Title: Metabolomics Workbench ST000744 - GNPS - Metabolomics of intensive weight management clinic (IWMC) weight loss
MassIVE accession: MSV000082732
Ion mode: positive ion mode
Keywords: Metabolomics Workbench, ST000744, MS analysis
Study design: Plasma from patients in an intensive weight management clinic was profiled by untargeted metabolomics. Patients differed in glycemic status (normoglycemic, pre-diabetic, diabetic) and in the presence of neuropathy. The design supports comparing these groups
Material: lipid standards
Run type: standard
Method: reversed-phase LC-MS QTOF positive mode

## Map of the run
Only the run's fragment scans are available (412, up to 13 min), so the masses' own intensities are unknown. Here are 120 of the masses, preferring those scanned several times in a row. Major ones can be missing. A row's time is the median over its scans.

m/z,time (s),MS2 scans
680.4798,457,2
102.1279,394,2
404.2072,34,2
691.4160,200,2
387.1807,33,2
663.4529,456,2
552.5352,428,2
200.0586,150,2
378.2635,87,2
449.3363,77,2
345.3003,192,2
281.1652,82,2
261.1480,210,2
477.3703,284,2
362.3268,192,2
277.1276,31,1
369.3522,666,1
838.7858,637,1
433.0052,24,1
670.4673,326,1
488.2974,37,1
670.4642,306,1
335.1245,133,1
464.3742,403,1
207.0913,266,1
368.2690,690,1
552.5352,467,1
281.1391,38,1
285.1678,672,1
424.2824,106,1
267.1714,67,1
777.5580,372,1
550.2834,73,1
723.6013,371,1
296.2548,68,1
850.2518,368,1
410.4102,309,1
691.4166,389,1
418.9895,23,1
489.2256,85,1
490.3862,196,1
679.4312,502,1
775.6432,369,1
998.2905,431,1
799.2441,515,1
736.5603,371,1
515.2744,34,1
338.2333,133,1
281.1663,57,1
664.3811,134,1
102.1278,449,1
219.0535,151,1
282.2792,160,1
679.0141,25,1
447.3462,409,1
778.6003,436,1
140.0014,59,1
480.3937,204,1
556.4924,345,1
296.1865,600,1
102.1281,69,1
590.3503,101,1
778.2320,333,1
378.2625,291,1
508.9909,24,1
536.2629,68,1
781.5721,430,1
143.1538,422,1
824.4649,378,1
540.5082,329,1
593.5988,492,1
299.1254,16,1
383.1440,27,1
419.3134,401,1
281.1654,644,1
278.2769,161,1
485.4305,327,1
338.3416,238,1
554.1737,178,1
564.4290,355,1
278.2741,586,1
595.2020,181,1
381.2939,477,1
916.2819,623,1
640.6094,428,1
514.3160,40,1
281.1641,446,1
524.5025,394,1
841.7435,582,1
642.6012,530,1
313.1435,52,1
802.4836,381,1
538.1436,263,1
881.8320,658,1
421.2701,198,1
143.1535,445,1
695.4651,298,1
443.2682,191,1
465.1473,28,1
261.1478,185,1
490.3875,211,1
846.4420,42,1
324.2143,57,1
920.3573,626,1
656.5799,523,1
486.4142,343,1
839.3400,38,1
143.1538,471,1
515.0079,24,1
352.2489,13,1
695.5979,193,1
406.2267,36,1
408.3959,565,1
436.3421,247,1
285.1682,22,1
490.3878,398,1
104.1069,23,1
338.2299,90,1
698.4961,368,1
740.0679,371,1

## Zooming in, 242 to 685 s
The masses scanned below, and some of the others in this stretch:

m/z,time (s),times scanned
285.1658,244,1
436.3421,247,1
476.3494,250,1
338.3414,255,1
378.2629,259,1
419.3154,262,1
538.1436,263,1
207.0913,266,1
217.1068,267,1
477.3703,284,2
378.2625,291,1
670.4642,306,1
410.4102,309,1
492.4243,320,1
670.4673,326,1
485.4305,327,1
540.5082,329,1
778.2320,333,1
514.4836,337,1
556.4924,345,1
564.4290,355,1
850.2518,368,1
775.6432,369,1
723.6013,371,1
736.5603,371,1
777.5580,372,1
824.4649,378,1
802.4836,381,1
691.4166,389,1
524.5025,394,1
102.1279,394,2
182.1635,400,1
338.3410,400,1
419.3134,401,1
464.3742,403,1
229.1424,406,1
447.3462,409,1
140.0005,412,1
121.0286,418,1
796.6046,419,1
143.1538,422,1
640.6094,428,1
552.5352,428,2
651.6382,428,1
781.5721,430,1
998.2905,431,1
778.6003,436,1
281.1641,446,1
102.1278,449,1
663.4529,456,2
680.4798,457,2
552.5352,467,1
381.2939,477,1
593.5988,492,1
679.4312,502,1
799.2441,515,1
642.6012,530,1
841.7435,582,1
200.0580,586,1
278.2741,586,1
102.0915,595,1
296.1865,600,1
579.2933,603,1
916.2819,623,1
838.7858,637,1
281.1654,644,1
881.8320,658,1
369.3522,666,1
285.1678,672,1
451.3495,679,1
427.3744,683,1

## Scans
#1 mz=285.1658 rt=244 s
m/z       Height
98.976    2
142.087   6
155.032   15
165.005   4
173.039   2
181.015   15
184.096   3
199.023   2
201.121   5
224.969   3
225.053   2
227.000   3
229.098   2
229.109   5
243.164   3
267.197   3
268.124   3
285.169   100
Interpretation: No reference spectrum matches. Formula: undetermined.

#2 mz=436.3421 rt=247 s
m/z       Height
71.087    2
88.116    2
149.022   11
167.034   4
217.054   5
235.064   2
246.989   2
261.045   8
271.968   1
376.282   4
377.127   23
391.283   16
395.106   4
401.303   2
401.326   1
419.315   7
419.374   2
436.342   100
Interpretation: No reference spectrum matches. Formula: undetermined. Precursor loses NH3 to 419.315, C2H7N to 391.283.

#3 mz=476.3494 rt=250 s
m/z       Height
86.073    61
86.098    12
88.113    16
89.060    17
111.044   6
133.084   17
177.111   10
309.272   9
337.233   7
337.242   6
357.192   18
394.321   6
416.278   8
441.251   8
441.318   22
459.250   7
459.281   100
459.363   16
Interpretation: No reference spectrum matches. Formula: undetermined. Small ions: 111.044 C6H7O2+, 89.060 C4H9O2+. Commonly read as 89.060 (polyethylene glycol unit), though other structures fit.

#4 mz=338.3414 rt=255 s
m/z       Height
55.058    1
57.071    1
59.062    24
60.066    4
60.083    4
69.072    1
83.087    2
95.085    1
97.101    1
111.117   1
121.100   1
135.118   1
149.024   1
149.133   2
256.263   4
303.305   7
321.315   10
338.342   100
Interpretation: Composition C22H44NO+; not identified further.

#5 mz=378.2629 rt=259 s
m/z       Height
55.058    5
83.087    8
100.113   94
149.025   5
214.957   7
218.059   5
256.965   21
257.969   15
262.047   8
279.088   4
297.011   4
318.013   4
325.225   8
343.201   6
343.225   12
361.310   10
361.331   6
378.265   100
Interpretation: Tentative composition C22H36NO4+.
Peak formulas, by exact mass: 100.113: C6H14N+; 343.225: C22H31O3+ (loss of H2O + NH3); 378.265: C22H36NO4+ (precursor)

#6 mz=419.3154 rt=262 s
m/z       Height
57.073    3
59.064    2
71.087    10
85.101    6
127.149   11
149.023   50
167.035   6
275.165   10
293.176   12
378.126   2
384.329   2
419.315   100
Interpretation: Likely Diisononyl phthalate, CC(C)CCCCCCOC(=O)c1ccccc1C(=O)OCCCCCCC(C)C or a close isomer (C26H42O4, [M+H]+).
Peak formulas, by exact mass: 85.101: C6H13+; 127.149: C9H19+; 149.023: C8H5O3+; 167.035: C8H7O4+; 275.165: C17H23O3+; 293.176: C17H25O4+; 419.315: C26H43O4+ (precursor)

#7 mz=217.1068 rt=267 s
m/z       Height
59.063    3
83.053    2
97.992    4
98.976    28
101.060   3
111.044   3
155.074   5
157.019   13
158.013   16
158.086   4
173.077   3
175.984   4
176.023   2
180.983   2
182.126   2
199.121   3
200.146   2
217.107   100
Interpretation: Tentative composition C10H17O5+. The call may need more than this one scan.

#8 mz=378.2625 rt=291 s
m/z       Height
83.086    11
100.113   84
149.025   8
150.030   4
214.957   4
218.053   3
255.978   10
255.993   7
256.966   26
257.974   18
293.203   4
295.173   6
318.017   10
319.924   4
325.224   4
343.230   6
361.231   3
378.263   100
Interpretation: C22H36NO4+; most likely C22H35NO4 as [M+H]+. No structure assigned. This scan alone may not settle the call.
Peak formulas, by exact mass: 83.086: C6H11+; 100.113: C6H14N+; 378.263: C22H36NO4+ (precursor)
Chance of each structure for C22H35NO4 [M+H]+: CCCCCCCCOC(=O)c1ccccc1C(=O)OCCN(CC)CC, p=0.12; none of these, p=0.88

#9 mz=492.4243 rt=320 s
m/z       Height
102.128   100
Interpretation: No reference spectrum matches. Tentative formulas, best first: C27H58NO6+ 0.16. Small ions: 102.128 C6H16N+.

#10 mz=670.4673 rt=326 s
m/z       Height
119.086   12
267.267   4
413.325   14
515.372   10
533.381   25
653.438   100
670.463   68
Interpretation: C40H64NO7+; most likely C40H60O7 as [M+NH4]+. No structure assigned.
Peak formulas, by exact mass: 119.086: C9H11+; 267.267: C18H35O+; 413.325: C24H45O5+; 515.372: C32H51O5+; 533.381: C32H53O6+; 653.438: C40H61O7+ (loss of NH3); 670.463: C40H64NO7+ (precursor)

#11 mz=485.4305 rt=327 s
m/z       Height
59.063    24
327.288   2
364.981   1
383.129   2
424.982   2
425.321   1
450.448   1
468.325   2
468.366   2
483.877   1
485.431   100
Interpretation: Composition C28H57N2O4+; not identified further. Another ion of the same compound would help confirm this.

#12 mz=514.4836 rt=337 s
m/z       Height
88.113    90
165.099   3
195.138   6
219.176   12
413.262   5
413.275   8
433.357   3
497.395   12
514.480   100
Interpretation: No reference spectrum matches. Tentative formulas, best first: C31H64NO4+ 0.66. Under C31H64NO4+: fragments: 219.176 C15H23O+, 195.138 C12H19O2+.

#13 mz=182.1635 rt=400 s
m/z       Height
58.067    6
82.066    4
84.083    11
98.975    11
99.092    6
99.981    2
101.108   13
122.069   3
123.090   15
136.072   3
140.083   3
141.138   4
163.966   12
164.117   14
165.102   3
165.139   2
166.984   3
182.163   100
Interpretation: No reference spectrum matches. Formula: undetermined. Precursor loses C3H9N to 123.090. Small ions: 141.138 C8H17N2+, 101.108 C5H13N2+.

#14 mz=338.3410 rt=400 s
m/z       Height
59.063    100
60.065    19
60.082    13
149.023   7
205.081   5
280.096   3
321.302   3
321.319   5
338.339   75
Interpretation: Tentative composition C22H44NO+. The call may need more than this one scan.

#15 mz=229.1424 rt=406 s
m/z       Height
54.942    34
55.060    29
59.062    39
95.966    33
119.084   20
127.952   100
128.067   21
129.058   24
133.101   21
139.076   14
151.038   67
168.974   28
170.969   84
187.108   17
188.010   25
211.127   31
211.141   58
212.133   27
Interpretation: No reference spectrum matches. Formula: undetermined. Small ions: 139.076 C8H11O2+.

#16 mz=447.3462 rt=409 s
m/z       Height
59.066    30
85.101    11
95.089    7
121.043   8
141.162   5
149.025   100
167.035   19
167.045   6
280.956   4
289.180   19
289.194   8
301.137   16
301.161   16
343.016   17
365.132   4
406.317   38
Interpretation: Composition C28H47O4+; not identified further.

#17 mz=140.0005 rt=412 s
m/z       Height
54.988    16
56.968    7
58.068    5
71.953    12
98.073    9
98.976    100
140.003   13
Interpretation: Reads as inorganic or metal-containing ion.

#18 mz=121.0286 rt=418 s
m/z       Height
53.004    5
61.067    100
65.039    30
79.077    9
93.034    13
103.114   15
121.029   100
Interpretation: Composition C7H5O2+; not identified further.

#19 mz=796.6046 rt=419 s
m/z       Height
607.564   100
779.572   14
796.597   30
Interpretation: C42H87NO10P+; most likely C42H83O10P as [M+NH4]+. No structure assigned.
Peak formulas, by exact mass: 607.564: C39H75O4+; 796.597: C42H87NO10P+ (precursor)

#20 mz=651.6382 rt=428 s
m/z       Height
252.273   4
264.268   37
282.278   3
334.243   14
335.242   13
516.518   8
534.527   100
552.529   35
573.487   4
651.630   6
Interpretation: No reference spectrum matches. Tentative formulas, best first: C41H83N2O3+ 0.22.

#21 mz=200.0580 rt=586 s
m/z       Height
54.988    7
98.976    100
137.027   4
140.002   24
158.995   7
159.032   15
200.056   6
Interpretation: Reads as calcium adduct ion (CaC7H14NO3+).

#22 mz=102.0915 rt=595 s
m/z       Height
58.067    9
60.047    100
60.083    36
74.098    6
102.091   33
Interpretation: Tentative composition C5H12NO+.

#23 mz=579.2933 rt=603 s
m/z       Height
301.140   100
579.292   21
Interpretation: Likely Dibutyl phthalate, CCCCOC(=O)c1ccccc1C(=O)OCCCC or a close isomer (C16H22O4, [2M+Na]+). Likely class: Benzene and substituted derivatives. Another ion of the same compound would help confirm this.
Peak formulas, by exact mass: 301.140: C16H22NaO4+; 579.292: C32H44NaO8+ (precursor)

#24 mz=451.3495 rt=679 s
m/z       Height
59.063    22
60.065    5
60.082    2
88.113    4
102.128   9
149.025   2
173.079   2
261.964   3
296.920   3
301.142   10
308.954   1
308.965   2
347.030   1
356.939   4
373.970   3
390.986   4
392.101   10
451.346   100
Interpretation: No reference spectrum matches. Formula: undetermined. Small ions: 102.128 C6H16N+, 88.113 C5H14N+.

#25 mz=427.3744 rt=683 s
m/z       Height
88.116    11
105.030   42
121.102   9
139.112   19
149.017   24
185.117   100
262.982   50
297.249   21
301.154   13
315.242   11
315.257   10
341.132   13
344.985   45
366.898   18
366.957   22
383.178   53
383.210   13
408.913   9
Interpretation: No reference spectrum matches. Formula: undetermined. Small ions: 139.112 C9H15O+, 121.102 C9H13+.

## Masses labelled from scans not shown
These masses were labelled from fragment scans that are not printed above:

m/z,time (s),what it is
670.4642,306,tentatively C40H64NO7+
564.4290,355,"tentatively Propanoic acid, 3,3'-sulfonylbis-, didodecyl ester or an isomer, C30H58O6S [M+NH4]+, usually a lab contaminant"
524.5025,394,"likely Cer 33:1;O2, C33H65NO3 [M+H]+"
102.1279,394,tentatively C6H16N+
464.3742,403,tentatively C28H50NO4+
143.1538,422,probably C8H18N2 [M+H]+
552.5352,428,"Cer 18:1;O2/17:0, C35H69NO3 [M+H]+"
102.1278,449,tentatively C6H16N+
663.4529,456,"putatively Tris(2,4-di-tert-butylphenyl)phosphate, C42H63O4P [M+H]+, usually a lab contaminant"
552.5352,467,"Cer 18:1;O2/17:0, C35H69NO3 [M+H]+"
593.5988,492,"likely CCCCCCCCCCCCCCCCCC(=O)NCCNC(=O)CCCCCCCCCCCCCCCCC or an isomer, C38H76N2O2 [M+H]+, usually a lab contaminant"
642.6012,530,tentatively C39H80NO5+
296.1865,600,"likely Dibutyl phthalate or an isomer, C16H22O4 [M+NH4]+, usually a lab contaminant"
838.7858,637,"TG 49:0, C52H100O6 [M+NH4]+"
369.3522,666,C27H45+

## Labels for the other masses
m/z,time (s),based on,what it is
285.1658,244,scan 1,unknown
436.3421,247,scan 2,unknown
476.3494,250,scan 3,unknown
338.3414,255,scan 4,probably C22H44NO+
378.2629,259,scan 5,tentatively C22H36NO4+
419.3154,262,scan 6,"likely Diisononyl phthalate or an isomer, C26H42O4 [M+H]+, usually a lab contaminant"
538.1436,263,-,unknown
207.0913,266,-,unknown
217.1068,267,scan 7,tentatively C10H17O5+
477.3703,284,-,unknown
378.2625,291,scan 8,probably C22H35NO4 [M+H]+
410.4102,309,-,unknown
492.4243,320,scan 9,unknown
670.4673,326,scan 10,probably C40H60O7 [M+NH4]+
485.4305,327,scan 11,probably C28H57N2O4+
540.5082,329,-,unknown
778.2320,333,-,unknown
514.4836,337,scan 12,unknown
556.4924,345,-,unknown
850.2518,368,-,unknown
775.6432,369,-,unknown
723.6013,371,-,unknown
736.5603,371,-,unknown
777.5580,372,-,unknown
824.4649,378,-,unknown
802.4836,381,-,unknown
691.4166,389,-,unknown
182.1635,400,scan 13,unknown
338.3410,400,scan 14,tentatively C22H44NO+
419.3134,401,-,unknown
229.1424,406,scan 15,unknown
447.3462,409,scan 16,probably C28H47O4+
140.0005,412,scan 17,probably an inorganic or metal-containing ion
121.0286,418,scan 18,probably C7H5O2+
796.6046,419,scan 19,probably C42H83O10P [M+NH4]+
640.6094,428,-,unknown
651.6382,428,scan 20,unknown
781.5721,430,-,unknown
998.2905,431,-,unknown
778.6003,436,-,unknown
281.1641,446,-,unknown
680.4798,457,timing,"probably [M+NH4]+ of the molecule that gives 663.4529 (putatively Tris(2,4-di-tert-butylphenyl)phosphate), usually a lab contaminant"
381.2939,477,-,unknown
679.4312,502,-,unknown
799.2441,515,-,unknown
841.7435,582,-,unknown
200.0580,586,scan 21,probably a calcium adduct ion
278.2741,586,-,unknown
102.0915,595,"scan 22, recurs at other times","tentatively C5H12NO+ (perhaps background, or a peak's tail)"
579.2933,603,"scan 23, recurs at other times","likely Dibutyl phthalate or an isomer, C16H22O4 [2M+Na]+, usually a lab contaminant (perhaps background, or a peak's tail)"
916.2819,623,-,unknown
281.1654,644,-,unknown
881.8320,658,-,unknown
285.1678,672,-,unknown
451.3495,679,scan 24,unknown
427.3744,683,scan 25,unknown

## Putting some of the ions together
- At 456 s, 2 masses probably come from one molecule, putatively Tris(2,4-di-tert-butylphenyl)phosphate (C42H63O4P), usually a lab contaminant: 663.4529 [M+H]+ and 680.4798 [M+NH4]+.